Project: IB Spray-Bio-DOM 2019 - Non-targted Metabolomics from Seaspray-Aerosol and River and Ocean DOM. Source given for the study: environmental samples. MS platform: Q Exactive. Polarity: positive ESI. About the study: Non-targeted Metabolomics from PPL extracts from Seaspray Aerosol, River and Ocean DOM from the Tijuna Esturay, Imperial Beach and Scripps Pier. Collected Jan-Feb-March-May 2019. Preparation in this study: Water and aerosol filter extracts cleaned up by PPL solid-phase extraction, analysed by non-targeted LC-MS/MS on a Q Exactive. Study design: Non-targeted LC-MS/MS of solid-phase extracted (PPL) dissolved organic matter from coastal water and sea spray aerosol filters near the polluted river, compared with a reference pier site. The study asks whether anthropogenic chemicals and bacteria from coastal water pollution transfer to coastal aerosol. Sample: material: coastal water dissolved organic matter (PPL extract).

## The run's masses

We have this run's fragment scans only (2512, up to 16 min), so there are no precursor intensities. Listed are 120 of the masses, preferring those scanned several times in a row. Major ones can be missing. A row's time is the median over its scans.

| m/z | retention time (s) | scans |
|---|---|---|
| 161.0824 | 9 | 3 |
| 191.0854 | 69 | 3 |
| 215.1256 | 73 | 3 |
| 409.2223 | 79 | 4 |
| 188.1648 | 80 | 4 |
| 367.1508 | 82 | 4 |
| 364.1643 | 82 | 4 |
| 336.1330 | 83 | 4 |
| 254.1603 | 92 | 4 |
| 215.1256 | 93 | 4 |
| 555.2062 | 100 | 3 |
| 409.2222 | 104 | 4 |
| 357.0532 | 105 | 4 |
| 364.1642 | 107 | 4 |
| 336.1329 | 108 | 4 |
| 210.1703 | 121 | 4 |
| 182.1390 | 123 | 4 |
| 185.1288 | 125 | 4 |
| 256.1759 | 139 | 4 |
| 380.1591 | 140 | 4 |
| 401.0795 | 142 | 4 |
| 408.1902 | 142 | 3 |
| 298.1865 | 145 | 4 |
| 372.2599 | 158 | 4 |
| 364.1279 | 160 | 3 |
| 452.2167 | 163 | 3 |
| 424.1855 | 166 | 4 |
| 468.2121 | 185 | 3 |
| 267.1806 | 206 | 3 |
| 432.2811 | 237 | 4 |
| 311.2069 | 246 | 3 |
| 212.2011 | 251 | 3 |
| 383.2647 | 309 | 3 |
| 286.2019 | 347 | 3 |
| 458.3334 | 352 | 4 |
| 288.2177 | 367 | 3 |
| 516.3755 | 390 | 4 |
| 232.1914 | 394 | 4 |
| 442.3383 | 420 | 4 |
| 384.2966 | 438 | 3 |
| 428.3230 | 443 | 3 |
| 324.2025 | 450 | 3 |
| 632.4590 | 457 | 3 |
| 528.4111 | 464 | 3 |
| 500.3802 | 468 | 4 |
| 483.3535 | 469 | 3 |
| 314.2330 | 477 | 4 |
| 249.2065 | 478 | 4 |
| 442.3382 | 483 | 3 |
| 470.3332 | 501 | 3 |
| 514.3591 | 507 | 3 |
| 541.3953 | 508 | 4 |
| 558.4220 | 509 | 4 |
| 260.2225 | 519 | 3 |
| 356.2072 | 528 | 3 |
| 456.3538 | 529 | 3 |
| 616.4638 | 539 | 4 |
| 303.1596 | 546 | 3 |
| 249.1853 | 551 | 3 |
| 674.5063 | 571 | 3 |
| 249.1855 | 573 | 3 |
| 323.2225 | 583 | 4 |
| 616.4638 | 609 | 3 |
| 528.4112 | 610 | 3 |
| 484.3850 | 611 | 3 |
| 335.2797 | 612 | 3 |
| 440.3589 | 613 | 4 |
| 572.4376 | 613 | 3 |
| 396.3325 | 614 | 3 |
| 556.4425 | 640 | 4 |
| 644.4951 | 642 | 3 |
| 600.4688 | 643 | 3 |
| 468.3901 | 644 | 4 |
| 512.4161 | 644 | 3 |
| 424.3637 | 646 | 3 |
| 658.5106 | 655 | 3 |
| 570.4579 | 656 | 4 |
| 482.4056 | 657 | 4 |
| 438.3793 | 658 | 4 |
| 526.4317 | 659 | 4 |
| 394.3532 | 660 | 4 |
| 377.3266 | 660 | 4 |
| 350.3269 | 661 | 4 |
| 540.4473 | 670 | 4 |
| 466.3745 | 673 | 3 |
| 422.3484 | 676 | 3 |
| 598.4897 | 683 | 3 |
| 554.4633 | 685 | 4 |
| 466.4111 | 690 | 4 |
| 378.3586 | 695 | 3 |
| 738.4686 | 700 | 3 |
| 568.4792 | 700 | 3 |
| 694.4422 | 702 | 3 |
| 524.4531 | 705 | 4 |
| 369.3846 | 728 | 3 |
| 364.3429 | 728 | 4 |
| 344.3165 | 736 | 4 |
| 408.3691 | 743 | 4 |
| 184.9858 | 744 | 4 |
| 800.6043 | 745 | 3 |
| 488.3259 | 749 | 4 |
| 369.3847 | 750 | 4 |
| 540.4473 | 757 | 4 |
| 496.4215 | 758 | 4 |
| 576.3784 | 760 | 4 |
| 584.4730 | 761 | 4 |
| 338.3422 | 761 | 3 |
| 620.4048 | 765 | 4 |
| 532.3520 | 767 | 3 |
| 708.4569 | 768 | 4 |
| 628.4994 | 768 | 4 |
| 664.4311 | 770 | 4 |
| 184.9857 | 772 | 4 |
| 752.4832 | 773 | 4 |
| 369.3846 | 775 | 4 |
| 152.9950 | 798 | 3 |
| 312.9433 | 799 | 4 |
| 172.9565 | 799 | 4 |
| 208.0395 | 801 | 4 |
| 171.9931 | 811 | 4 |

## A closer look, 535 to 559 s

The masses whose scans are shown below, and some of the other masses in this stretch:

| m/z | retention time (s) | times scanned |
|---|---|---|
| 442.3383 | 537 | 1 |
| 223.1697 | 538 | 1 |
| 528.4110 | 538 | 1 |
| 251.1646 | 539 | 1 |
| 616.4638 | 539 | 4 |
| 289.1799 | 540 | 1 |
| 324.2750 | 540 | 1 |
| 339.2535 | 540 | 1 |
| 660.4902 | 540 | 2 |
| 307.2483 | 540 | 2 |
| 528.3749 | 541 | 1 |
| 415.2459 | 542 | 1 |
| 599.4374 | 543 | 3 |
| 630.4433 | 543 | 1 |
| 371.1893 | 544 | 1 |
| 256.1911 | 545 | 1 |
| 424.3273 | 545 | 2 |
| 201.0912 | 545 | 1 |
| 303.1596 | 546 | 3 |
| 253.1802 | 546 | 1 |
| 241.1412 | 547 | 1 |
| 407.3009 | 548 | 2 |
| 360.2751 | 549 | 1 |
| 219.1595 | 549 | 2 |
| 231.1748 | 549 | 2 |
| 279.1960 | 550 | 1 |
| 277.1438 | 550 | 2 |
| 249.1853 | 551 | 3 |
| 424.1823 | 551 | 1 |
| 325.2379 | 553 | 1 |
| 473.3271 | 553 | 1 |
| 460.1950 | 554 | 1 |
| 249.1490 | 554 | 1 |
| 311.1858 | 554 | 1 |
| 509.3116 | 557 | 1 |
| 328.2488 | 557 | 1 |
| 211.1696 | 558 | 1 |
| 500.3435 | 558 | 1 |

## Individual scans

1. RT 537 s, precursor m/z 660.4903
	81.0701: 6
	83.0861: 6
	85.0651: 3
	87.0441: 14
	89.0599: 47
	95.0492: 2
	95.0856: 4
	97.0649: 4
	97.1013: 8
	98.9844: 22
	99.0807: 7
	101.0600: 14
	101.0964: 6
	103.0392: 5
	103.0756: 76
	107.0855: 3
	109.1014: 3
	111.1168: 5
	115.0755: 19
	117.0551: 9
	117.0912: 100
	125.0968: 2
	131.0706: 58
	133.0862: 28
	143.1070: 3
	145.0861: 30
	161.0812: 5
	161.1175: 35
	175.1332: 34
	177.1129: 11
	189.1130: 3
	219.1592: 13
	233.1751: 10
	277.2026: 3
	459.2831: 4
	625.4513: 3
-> Likely formula C32H66O12 ([M+NH4]+, ion C32H70NO12+).
Ranked candidates for C32H66O12 [M+NH4]+: 0.08 CC(O)COC(C)COC(C)COC(C)COC(C)COC(C)COC(C)COC(C)COC(C)COC(C)COCCO (in silico); 0.06 CC(CO)OCC(C)OCC(C)OCC(C)OCC(C)OCC(C)OCC(C)OCC(C)OCC(C)OCC(C)OCCO (in silico); 0.04 CCOCC(O)COC(C)COC(C)COC(C)COC(C)COC(C)COC(C)COC(C)COC(C)COC(C)CO; 0.82 other
Peaks: 233.1751 C12H25O4+; 219.1592 C11H23O4+; 177.1129 C8H17O4+; 175.1332 C9H19O3+; 161.1175 C8H17O3+; 161.0812 C7H13O4+; 145.0861 C7H13O3+; 131.0706 C6H11O3+; 117.0912 C6H13O2+; 117.0551 C5H9O3+; 115.0755 C6H11O2+; 111.1168 C8H15+; 103.0756 C5H11O2+; 103.0392 C4H7O3+; 101.0964 C6H13O+; 101.0600 C5H9O2+; 99.0807 C6H11O+; 97.1013 C7H13+; 89.0599 C4H9O2+; 87.0441 C4H7O2+; 83.0861 C6H11+; 81.0701 C6H9+

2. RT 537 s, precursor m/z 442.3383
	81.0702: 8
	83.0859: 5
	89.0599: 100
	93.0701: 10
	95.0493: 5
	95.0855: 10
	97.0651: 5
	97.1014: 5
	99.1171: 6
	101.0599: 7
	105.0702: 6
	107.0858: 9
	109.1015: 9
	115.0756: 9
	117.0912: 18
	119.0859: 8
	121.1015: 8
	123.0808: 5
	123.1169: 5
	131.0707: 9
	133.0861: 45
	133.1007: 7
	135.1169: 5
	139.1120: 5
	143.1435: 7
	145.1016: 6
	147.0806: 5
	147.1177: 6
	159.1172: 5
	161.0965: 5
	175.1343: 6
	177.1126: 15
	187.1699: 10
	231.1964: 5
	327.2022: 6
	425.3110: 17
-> Likely formula C21H44O8 ([M+NH4]+, ion C21H48NO8+). Likely class: Organooxygen compounds.
Ranked candidates for C21H44O8 [M+NH4]+: 0.48 CCCCCCCOCCOCCOCCOCCOCCOCCOCCO; 0.06 CCC(C)CCCOCCOCCOCCOCCOCCOCCOCCO; 0.46 other
Peaks: 425.3110 C21H45O8+ loss of NH3; 327.2022 C14H31O8+ loss of C7H17N; 231.1964 C13H27O3+; 187.1699 C11H23O2+; 177.1126 C8H17O4+; 161.0965 C11H13O+; 159.1172 C12H15+; 147.1177 C11H15+; 147.0806 C10H11O+; 145.1016 C11H13+; 143.1435 C9H19O+; 139.1120 C9H15O+; 135.1169 C10H15+; 131.0707 C6H11O3+; 123.1169 C9H15+; 123.0808 C8H11O+; 121.1015 C9H13+; 119.0859 C9H11+; 117.0912 C6H13O2+; 115.0756 C6H11O2+; 109.1015 C8H13+; 107.0858 C8H11+; 105.0702 C8H9+; 101.0599 C5H9O2+; 99.1171 C7H15+; 97.1014 C7H13+; 97.0651 C6H9O+; 95.0855 C7H11+; 95.0493 C6H7O+; 93.0701 C7H9+; 89.0599 C4H9O2+; 83.0859 C6H11+; 81.0702 C6H9+

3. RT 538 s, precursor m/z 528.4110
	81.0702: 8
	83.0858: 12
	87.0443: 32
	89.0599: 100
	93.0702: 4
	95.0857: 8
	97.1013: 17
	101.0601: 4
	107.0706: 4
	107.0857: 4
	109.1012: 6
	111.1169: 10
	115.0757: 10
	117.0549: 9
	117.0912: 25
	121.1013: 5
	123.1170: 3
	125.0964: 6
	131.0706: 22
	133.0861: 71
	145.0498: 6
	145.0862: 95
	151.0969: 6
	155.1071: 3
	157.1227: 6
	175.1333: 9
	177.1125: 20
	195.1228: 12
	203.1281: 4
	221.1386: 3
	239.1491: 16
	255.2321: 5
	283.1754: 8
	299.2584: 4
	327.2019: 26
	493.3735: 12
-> Likely formula C26H54O9 ([M+NH4]+, ion C26H58NO9+).
Peaks: 493.3735 C26H53O8+ loss of H2O + NH3; 327.2019 C14H31O8+; 283.1754 C12H27O7+; 255.2321 C16H31O2+; 239.1491 C10H23O6+; 195.1228 C8H19O5+; 177.1125 C8H17O4+; 175.1333 C9H19O3+; 157.1227 C9H17O2+; 151.0969 C6H15O4+; 145.0862 C7H13O3+; 145.0498 C6H9O4+; 131.0706 C6H11O3+; 125.0964 C8H13O+; 121.1013 C9H13+; 117.0912 C6H13O2+; 117.0549 C5H9O3+; 115.0757 C6H11O2+; 111.1169 C8H15+; 109.1012 C8H13+; 107.0857 C8H11+; 107.0706 C4H11O3+; 101.0601 C5H9O2+; 97.1013 C7H13+; 95.0857 C7H11+; 93.0702 C7H9+; 89.0599 C4H9O2+; 87.0443 C4H7O2+; 83.0858 C6H11+; 81.0702 C6H9+

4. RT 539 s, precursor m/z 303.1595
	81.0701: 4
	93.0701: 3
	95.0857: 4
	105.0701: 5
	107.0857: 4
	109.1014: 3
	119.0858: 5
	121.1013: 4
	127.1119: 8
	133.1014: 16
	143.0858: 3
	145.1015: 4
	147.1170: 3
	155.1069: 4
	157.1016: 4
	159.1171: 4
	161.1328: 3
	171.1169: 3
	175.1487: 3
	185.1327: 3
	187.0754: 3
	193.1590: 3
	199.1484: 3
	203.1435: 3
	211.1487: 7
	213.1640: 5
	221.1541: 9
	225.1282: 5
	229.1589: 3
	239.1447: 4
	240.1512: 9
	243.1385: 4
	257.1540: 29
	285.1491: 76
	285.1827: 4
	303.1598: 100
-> Ion formula C18H23O4+; adduct and structure open.
Peaks: 303.1598 C18H23O4+ precursor; 285.1491 C18H21O3+ loss of H2O; 257.1540 C17H21O2+ loss of CH2O2; 243.1385 C16H19O2+ loss of C2H4O2; 240.1512 C17H20O+•; 225.1282 C16H17O+ loss of C2H6O3; 221.1541 C14H21O2+ loss of C4H2O2; 213.1640 C16H21+ loss of C2H2O4; 211.1487 C16H19+ loss of C2H4O4; 203.1435 C14H19O+ loss of C4H4O3; 199.1484 C15H19+ loss of C3H4O4; 187.0754 C12H11O2+ loss of C6H12O2; 175.1487 C13H19+ loss of C5H4O4; 159.1171 C12H15+ loss of C6H8O4; 157.1016 C12H13+ loss of C6H10O4; 155.1069 C9H15O2+ loss of C9H8O2; 147.1170 C11H15+ loss of C7H8O4; 145.1015 C11H13+ loss of C7H10O4; 143.0858 C11H11+ loss of C7H12O4; 127.1119 C8H15O+ loss of C10H8O3; 121.1013 C9H13+ loss of C9H10O4; 119.0858 C9H11+ loss of C9H12O4; 109.1014 C8H13+ loss of C10H10O4; 107.0857 C8H11+ loss of C10H12O4; 105.0701 C8H9+ loss of C10H14O4; 95.0857 C7H11+; 93.0701 C7H9+; 81.0701 C6H9+

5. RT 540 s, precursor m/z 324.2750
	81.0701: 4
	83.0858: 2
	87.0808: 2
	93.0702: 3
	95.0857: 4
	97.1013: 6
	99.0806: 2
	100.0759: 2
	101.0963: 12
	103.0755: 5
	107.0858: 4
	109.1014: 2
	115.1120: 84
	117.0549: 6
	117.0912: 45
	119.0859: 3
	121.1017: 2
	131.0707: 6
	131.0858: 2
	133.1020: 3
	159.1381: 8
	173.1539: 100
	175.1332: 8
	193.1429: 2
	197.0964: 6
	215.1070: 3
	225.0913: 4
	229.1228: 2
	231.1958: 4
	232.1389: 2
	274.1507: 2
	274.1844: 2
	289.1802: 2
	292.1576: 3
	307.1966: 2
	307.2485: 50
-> Likely formula C16H34O5 ([M+NH4]+, ion C16H38NO5+). Likely class: Organooxygen compounds.
Ranked candidates for C16H34O5 [M+NH4]+: 0.45 CCCCOCC(C)OCC(C)OCC(C)OCC(C)O; 0.16 3-[3-[3-(3-butoxypropoxy)propoxy]propoxy]propan-1-ol, CCCCOCCCOCCCOCCCOCCCO; 0.04 2-[2-[2-(2-butoxypropoxy)propoxy]propoxy]propan-1-ol, CCCCOC(C)COC(C)COC(C)COC(C)CO; 0.35 other
Peaks: 307.2485 C16H35O5+ loss of NH3; 231.1958 C13H27O3+; 175.1332 C9H19O3+; 173.1539 C10H21O2+; 159.1381 C9H19O2+; 131.0707 C6H11O3+; 117.0912 C6H13O2+; 117.0549 C5H9O3+; 115.1120 C7H15O+; 103.0755 C5H11O2+; 101.0963 C6H13O+; 97.1013 C7H13+; 95.0857 C7H11+

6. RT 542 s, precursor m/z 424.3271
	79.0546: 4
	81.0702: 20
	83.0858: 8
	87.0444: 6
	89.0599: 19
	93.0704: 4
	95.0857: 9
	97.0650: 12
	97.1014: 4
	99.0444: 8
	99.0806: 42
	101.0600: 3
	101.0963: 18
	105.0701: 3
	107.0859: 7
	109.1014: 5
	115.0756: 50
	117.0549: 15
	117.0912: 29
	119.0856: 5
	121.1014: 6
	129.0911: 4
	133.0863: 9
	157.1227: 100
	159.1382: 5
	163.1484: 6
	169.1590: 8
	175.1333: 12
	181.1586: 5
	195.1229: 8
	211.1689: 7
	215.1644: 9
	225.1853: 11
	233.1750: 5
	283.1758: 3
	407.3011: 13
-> Likely formula C21H42O7 ([M+NH4]+, ion C21H46NO7+). Likely class: Organooxygen compounds.
Ranked candidates for C21H42O7 [M+NH4]+: 0.33 C=CCOCC(C)OCC(C)OCC(C)OCC(C)OCC(C)OCC(C)O; 0.04 C=CCOCCCOCCCOCCCOCCCOCCCOCCCO (in silico); 0.63 other
Peaks: 407.3011 C21H43O7+ loss of NH3; 233.1750 C12H25O4+ loss of C9H21NO3; 225.1853 C14H25O2+; 215.1644 C12H23O3+; 211.1689 C13H23O2+; 195.1229 C8H19O5+; 181.1586 C12H21O+; 175.1333 C9H19O3+; 169.1590 C11H21O+; 163.1484 C12H19+; 159.1382 C9H19O2+; 157.1227 C9H17O2+; 129.0911 C7H13O2+; 121.1014 C9H13+; 119.0856 C9H11+; 117.0912 C6H13O2+; 117.0549 C5H9O3+; 115.0756 C6H11O2+; 109.1014 C8H13+; 107.0859 C8H11+; 101.0963 C6H13O+; 99.0806 C6H11O+; 99.0444 C5H7O2+; 97.0650 C6H9O+; 95.0857 C7H11+; 89.0599 C4H9O2+; 87.0444 C4H7O2+; 83.0858 C6H11+; 81.0702 C6H9+; 79.0546 C6H7+

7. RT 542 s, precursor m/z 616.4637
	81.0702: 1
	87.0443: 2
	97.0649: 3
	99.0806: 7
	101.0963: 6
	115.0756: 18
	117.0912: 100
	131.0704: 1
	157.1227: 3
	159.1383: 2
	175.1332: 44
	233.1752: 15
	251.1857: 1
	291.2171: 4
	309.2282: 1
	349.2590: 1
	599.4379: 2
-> [M+NH4]+ of C30H62O11: PPG (10), CC(O)COC(C)COC(C)COC(C)COC(C)COC(C)COC(C)COC(C)COC(C)COC(C)CO, or an isomer much like it. Likely class: Organooxygen compounds.
Ranked candidates for C30H62O11 [M+NH4]+: 0.48 PPG (10), CC(O)COC(C)COC(C)COC(C)COC(C)COC(C)COC(C)COC(C)COC(C)COC(C)CO; 0.10 CC(O)COC(C)COC(C)COC(C)COC(C)COCC(C)OCC(C)OCC(C)OCC(C)OCC(C)O; 0.42 other
Peaks: 233.1752 C12H25O4+; 175.1332 C9H19O3+; 117.0912 C6H13O2+; 115.0756 C6H11O2+; 101.0963 C6H13O+; 99.0806 C6H11O+

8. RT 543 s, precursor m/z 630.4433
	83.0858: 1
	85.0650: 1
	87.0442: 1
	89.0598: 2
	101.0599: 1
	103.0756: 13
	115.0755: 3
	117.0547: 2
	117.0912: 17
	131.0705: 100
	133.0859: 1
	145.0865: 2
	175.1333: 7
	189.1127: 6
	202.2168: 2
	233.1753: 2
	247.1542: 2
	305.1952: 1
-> Likely formula C30H60O12 ([M+NH4]+, ion C30H64NO12+).
Ranked candidates for C30H60O12 [M+NH4]+: 0.09 CC(O)COC(C)COC(C)COC(C)COC(C)COC(C)COC(C)COC(C)COC(C)COC(C)C(=O)O (in silico); 0.06 CC(O)COC(C)COC(C)COC(C)COC(C)COC(C)COC(C)COC(C)COC(C)COCCC(=O)O; 0.85 other
Peaks: 189.1127 C9H17O4+; 175.1333 C9H19O3+; 131.0705 C6H11O3+; 117.0912 C6H13O2+; 103.0756 C5H11O2+

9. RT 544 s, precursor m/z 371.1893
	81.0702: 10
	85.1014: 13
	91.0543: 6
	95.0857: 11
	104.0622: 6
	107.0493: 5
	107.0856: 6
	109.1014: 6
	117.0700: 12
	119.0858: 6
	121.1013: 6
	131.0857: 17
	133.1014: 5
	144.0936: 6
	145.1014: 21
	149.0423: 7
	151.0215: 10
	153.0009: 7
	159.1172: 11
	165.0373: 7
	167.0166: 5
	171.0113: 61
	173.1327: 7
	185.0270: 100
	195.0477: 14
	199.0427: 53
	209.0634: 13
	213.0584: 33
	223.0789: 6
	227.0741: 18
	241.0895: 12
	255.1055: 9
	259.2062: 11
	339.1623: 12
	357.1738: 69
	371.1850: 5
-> Likely formula C19H30O5S ([M+H]+, ion C19H31O5S+). Likely class: Benzene and substituted derivatives.
Peaks: 371.1850 C19H31O5S+ precursor; 357.1738 C18H29O5S+ loss of CH2; 339.1623 C18H27O4S+ loss of CH4O; 259.2062 C18H27O+ loss of CH4O4S; 255.1055 C13H19O3S+ loss of C6H12O2; 241.0895 C12H17O3S+ loss of C7H14O2; 227.0741 C11H15O3S+ loss of C8H16O2; 223.0789 C12H15O2S+ loss of C7H16O3; 213.0584 C10H13O3S+ loss of C9H18O2; 209.0634 C11H13O2S+ loss of C8H18O3; 199.0427 C9H11O3S+ loss of C10H20O2; 195.0477 C10H11O2S+ loss of C9H20O3; 185.0270 C8H9O3S+ loss of C11H22O2; 173.1327 C13H17+ loss of C6H14O5S; 171.0113 C7H7O3S+; 167.0166 C8H7O2S+; 165.0373 C9H9OS+; 159.1172 C12H15+; 153.0009 C7H5O2S+; 151.0215 C8H7OS+; 149.0423 C9H9S+; 145.1014 C11H13+; 131.0857 C10H11+; 121.1013 C9H13+; 119.0858 C9H11+; 117.0700 C9H9+; 109.1014 C8H13+; 107.0856 C8H11+; 107.0493 C7H7O+; 95.0857 C7H11+; 91.0543 C7H7+; 85.1014 C6H13+; 81.0702 C6H9+

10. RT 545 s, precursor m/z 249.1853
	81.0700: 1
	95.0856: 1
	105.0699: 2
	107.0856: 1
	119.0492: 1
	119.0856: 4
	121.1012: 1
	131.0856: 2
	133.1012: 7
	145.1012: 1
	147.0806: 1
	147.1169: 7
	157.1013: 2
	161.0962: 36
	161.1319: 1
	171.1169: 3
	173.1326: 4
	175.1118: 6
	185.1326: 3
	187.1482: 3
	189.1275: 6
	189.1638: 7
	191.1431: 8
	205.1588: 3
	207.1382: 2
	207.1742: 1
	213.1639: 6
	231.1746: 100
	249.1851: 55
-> Likely formula C16H24O2 ([M+H]+, ion C16H25O2+).
Ranked candidates for C16H24O2 [M+H]+: 0.13 CC1=C2CC3CC(CO)C(C)C2(CC1=O)C3(C)C; 0.08 CCCC1CCC2=C(CCC3(C)C2=CCC3O)O1; 0.04 CC1(C)CCCC2(C)C1=CC(=O)C1(C)OCCC21; 0.75 other
Peaks: 249.1851 C16H25O2+ precursor; 231.1746 C16H23O+ loss of H2O; 213.1639 C16H21+ loss of 2 H2O; 191.1431 C13H19O+ loss of C3H6O; 189.1638 C14H21+ loss of C2H4O2; 189.1275 C13H17O+ loss of C3H8O; 175.1118 C12H15O+ loss of C4H10O; 173.1326 C13H17+ loss of C3H8O2; 161.0962 C11H13O+ loss of C5H12O; 147.1169 C11H15+ loss of C5H10O2; 119.0856 C9H11+ loss of C7H14O2

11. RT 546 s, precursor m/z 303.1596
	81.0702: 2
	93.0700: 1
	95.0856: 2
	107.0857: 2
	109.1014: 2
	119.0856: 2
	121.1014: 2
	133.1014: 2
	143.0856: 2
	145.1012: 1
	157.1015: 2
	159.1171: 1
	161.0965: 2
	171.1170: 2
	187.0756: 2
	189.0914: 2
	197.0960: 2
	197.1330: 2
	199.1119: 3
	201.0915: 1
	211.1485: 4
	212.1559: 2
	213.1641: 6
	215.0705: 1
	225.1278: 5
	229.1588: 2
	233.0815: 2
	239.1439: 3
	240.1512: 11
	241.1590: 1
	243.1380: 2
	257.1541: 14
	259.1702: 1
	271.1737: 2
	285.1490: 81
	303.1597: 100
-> Ion formula C18H23O4+; adduct and structure open.
Peaks: 303.1597 C18H23O4+ precursor; 285.1490 C18H21O3+ loss of H2O; 257.1541 C17H21O2+ loss of CH2O2; 240.1512 C17H20O+•; 225.1278 C16H17O+ loss of C2H6O3; 213.1641 C16H21+ loss of C2H2O4; 211.1485 C16H19+ loss of C2H4O4; 199.1119 C14H15O+ loss of C4H8O3

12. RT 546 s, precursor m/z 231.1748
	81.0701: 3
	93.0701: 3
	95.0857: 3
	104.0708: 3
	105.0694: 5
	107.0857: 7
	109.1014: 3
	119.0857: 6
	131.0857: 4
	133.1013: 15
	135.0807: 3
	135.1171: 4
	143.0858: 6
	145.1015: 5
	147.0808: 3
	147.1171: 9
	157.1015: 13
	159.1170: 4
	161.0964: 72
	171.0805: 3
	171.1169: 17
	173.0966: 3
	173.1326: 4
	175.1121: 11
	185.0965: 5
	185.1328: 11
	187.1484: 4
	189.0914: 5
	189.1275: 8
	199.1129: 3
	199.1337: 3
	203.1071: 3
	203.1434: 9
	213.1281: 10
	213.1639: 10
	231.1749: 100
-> Elutes with scan 10, and together they fit one molecule, C16H24O2, as [M+H]+ there and [M+H-H2O]+ here. So this ion is probably C16H23O+.
Peaks: 231.1749 C16H23O+ precursor; 213.1639 C16H21+ loss of H2O; 203.1434 C14H19O+ loss of C2H4; 189.1275 C13H17O+ loss of C3H6; 187.1484 C14H19+ loss of C2H4O; 185.1328 C14H17+ loss of C2H6O; 175.1121 C12H15O+ loss of C4H8; 173.1326 C13H17+ loss of C3H6O; 173.0966 C12H13O+ loss of C4H10; 171.1169 C13H15+ loss of C3H8O; 161.0964 C11H13O+ loss of C5H10; 159.1170 C12H15+ loss of C4H8O; 157.1015 C12H13+ loss of C4H10O; 147.1171 C11H15+ loss of C5H8O; 145.1015 C11H13+ loss of C5H10O; 143.0858 C11H11+ loss of C5H12O; 135.1171 C10H15+ loss of C6H8O; 131.0857 C10H11+ loss of C6H12O; 119.0857 C9H11+ loss of C7H12O; 109.1014 C8H13+ loss of C8H10O; 107.0857 C8H11+ loss of C8H12O; 105.0694 C8H9+ loss of C8H14O; 93.0701 C7H9+ loss of C9H14O; 81.0701 C6H9+ loss of C10H14O

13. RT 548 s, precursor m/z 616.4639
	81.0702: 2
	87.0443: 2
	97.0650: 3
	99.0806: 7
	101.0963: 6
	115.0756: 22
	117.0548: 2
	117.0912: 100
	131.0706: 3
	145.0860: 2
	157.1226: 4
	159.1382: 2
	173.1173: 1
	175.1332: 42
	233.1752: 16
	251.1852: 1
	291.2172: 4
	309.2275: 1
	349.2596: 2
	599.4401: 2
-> [M+NH4]+ of C30H62O11: PPG (10), CC(O)COC(C)COC(C)COC(C)COC(C)COC(C)COC(C)COC(C)COC(C)COC(C)CO, or an isomer much like it. Likely class: Organooxygen compounds.
Ranked candidates for C30H62O11 [M+NH4]+: 0.48 PPG (10), CC(O)COC(C)COC(C)COC(C)COC(C)COC(C)COC(C)COC(C)COC(C)COC(C)CO; 0.10 CC(O)COC(C)COC(C)COC(C)COC(C)COCC(C)OCC(C)OCC(C)OCC(C)OCC(C)O; 0.42 other
Peaks: 291.2172 C15H31O5+; 233.1752 C12H25O4+; 175.1332 C9H19O3+; 117.0912 C6H13O2+; 115.0756 C6H11O2+; 101.0963 C6H13O+; 99.0806 C6H11O+

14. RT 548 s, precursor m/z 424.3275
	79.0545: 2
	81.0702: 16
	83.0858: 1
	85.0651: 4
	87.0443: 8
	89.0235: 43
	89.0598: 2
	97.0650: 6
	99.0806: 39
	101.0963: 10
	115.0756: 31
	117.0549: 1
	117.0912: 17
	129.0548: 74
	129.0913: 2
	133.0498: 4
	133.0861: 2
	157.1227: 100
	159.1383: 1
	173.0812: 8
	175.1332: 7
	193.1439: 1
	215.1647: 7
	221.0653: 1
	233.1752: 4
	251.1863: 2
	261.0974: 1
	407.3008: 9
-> Likely formula C21H42O7 ([M+NH4]+, ion C21H46NO7+).
Ranked candidates for C21H42O7 [M+NH4]+: 0.41 C=CCOCC(C)OCC(C)OCC(C)OCC(C)OCC(C)OCC(C)O; 0.59 other
Peaks: 407.3008 C21H43O7+ loss of NH3; 215.1647 C12H23O3+; 175.1332 C9H19O3+; 173.0812 C8H13O4+; 157.1227 C9H17O2+; 129.0548 C6H9O3+; 117.0912 C6H13O2+; 115.0756 C6H11O2+; 101.0963 C6H13O+; 99.0806 C6H11O+; 97.0650 C6H9O+; 89.0235 C3H5O3+; 87.0443 C4H7O2+; 81.0702 C6H9+

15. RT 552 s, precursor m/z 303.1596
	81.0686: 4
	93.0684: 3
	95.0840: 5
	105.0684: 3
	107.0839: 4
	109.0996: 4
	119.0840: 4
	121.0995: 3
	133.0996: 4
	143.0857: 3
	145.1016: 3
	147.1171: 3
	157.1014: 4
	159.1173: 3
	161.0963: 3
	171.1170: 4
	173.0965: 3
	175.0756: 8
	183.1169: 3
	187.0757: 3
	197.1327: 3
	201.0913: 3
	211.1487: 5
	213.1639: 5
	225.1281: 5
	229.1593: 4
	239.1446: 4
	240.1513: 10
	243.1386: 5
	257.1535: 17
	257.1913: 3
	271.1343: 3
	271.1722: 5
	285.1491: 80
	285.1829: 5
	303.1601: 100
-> Ion formula C18H23O4+; adduct and structure open.
Peaks: 303.1601 C18H23O4+ precursor; 285.1491 C18H21O3+ loss of H2O; 271.1343 C17H19O3+ loss of CH4O; 257.1535 C17H21O2+ loss of CH2O2; 243.1386 C16H19O2+ loss of C2H4O2; 240.1513 C17H20O+•; 229.1593 C16H21O+ loss of C2H2O3; 225.1281 C16H17O+ loss of C2H6O3; 213.1639 C16H21+ loss of C2H2O4; 211.1487 C16H19+ loss of C2H4O4; 201.0913 C13H13O2+ loss of C5H10O2; 187.0757 C12H11O2+ loss of C6H12O2; 175.0756 C11H11O2+ loss of C7H12O2; 171.1170 C13H15+ loss of C5H8O4; 161.0963 C11H13O+ loss of C7H10O3; 157.1014 C12H13+ loss of C6H10O4

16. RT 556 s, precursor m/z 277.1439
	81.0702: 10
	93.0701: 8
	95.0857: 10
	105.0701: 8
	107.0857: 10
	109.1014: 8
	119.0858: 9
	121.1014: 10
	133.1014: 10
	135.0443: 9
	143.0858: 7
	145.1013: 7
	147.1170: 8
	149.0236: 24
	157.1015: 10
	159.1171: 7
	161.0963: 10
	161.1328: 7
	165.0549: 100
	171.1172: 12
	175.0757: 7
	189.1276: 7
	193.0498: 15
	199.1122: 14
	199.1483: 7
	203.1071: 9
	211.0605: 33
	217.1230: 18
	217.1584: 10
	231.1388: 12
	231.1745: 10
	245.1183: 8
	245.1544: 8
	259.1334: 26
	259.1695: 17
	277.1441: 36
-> Ion formula C16H21O4+; adduct and structure open.
Peaks: 277.1441 C16H21O4+ precursor; 259.1334 C16H19O3+ loss of H2O; 245.1183 C15H17O3+ loss of CH4O; 231.1388 C15H19O2+ loss of CH2O2; 217.1230 C14H17O2+ loss of C2H4O2; 203.1071 C13H15O2+ loss of C3H6O2; 199.1483 C15H19+ loss of CH2O4; 199.1122 C14H15O+ loss of C2H6O3; 193.0498 C10H9O4+ loss of C6H12; 189.1276 C13H17O+ loss of C3H4O3; 175.0757 C11H11O2+ loss of C5H10O2; 171.1172 C13H15+ loss of C3H6O4; 165.0549 C9H9O3+ loss of C7H12O; 161.1328 C12H17+ loss of C4H4O4; 161.0963 C11H13O+ loss of C5H8O3; 159.1171 C12H15+ loss of C4H6O4; 157.1015 C12H13+ loss of C4H8O4; 149.0236 C8H5O3+ loss of C8H16O; 147.1170 C11H15+ loss of C5H6O4; 145.1013 C11H13+ loss of C5H8O4; 143.0858 C11H11+ loss of C5H10O4; 135.0443 C8H7O2+ loss of C8H14O2; 121.1014 C9H13+ loss of C7H8O4; 119.0858 C9H11+ loss of C7H10O4; 109.1014 C8H13+ loss of C8H8O4; 107.0857 C8H11+ loss of C8H10O4; 105.0701 C8H9+ loss of C8H12O4; 95.0857 C7H11+ loss of C9H10O4; 93.0701 C7H9+ loss of C9H12O4; 81.0702 C6H9+ loss of C10H12O4

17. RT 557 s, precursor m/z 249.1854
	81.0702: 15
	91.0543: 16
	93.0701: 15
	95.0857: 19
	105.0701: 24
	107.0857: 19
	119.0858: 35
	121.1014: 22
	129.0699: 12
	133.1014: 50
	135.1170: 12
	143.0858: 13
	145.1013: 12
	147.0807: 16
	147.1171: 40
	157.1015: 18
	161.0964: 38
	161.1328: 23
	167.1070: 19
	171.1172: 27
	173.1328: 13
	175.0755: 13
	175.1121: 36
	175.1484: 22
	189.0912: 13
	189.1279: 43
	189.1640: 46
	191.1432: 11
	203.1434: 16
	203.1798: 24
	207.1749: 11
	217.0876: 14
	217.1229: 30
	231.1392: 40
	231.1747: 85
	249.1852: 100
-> Ion formula C16H25O2+; adduct and structure open.
Peaks: 249.1852 C16H25O2+ precursor; 231.1747 C16H23O+ loss of H2O; 207.1749 C14H23O+ loss of C2H2O; 203.1798 C15H23+ loss of CH2O2; 203.1434 C14H19O+ loss of C2H6O; 191.1432 C13H19O+ loss of C3H6O; 189.1640 C14H21+ loss of C2H4O2; 189.1279 C13H17O+ loss of C3H8O; 175.1484 C13H19+ loss of C3H6O2; 175.1121 C12H15O+ loss of C4H10O; 173.1328 C13H17+ loss of C3H8O2; 171.1172 C13H15+; 167.1070 C10H15O2+ loss of C6H10; 161.1328 C12H17+ loss of C4H8O2; 161.0964 C11H13O+ loss of C5H12O; 147.1171 C11H15+ loss of C5H10O2; 147.0807 C10H11O+ loss of C6H14O; 145.1013 C11H13+ loss of C5H12O2; 135.1170 C10H15+ loss of C6H10O2; 129.0699 C10H9+; 121.1014 C9H13+ loss of C7H12O2; 119.0858 C9H11+ loss of C7H14O2; 107.0857 C8H11+ loss of C8H14O2; 105.0701 C8H9+ loss of C8H16O2; 95.0857 C7H11+ loss of C9H14O2; 93.0701 C7H9+ loss of C9H16O2; 91.0543 C7H7+ loss of C9H18O2; 81.0702 C6H9+ loss of C10H16O2

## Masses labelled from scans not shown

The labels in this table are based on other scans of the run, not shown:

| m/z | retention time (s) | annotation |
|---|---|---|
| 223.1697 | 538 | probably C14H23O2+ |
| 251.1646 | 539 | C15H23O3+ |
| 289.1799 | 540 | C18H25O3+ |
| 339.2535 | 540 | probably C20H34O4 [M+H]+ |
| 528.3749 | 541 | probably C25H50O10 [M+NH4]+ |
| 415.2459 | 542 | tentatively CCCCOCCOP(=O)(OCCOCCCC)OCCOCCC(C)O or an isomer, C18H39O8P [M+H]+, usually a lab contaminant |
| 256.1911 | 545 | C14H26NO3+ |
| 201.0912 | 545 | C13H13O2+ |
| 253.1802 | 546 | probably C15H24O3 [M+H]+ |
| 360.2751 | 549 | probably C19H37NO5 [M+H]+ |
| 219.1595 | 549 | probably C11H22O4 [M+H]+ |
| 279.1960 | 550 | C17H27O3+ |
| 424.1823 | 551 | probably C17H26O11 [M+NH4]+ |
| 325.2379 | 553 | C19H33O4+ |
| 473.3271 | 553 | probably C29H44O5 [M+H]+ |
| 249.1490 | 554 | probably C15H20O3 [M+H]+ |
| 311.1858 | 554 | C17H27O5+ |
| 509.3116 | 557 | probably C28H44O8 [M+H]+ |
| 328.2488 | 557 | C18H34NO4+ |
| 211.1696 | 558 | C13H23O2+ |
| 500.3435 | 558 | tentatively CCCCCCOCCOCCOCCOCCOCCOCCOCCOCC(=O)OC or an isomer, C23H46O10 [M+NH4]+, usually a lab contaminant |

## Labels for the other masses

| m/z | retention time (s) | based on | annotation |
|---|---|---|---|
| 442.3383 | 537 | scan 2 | probably C21H44O8 [M+NH4]+, in a PEG-type series, so probably a contaminant |
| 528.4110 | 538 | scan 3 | probably C26H54O9 [M+NH4]+ |
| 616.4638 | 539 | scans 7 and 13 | PPG (10) or an isomer, C30H62O11 [M+NH4]+, usually a lab contaminant |
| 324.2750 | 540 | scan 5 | probably C16H34O5 [M+NH4]+, in a PEG-type series, so probably a contaminant |
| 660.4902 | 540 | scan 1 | probably C32H66O12 [M+NH4]+ |
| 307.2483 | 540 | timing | probably [M+H]+ of the molecule that gives 324.2750 (C16H34O5), in a PEG-type series, so probably a contaminant |
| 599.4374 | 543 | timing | probably [M+H]+ of the molecule that gives 616.4638 (PPG (10) or an isomer), usually a lab contaminant |
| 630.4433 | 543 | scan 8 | probably C30H60O12 [M+NH4]+ |
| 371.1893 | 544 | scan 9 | probably C19H30O5S [M+H]+ |
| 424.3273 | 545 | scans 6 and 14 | probably C21H42O7 [M+NH4]+ |
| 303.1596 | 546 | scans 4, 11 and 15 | C18H23O4+ |
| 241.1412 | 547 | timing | probably [M+Na]+ of the molecule that gives 219.1595 (C11H22O4) |
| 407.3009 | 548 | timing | probably [M+H]+ of the molecule that gives 424.3273 (C21H42O7) |
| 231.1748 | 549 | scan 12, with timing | probably [M+H-H2O]+ of the molecule that gives 249.1853 (C16H24O2) |
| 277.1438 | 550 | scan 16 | C16H21O4+ |
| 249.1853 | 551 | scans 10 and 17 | probably C16H24O2 [M+H]+ |
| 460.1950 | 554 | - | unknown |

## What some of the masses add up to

- At 539 s, 2 masses probably come from one molecule, PPG (10) or an isomer (C30H62O11), usually a lab contaminant: 616.4638 [M+NH4]+ and 599.4374 [M+H]+.
- At 540 s, 2 masses probably come from one molecule, C16H34O5, in a PEG-type series, so probably a contaminant: 324.2750 [M+NH4]+ and 307.2483 [M+H]+.
- At 545 s, 2 masses probably come from one molecule, C21H42O7: 424.3273 [M+NH4]+ and 407.3009 [M+H]+.
- At 549 s, 2 masses probably come from one molecule, C11H22O4: 219.1595 [M+H]+ and 241.1412 [M+Na]+.
- At 551 s, 2 masses probably come from one molecule, C16H24O2: 249.1853 [M+H]+ and 231.1748 [M+H-H2O]+.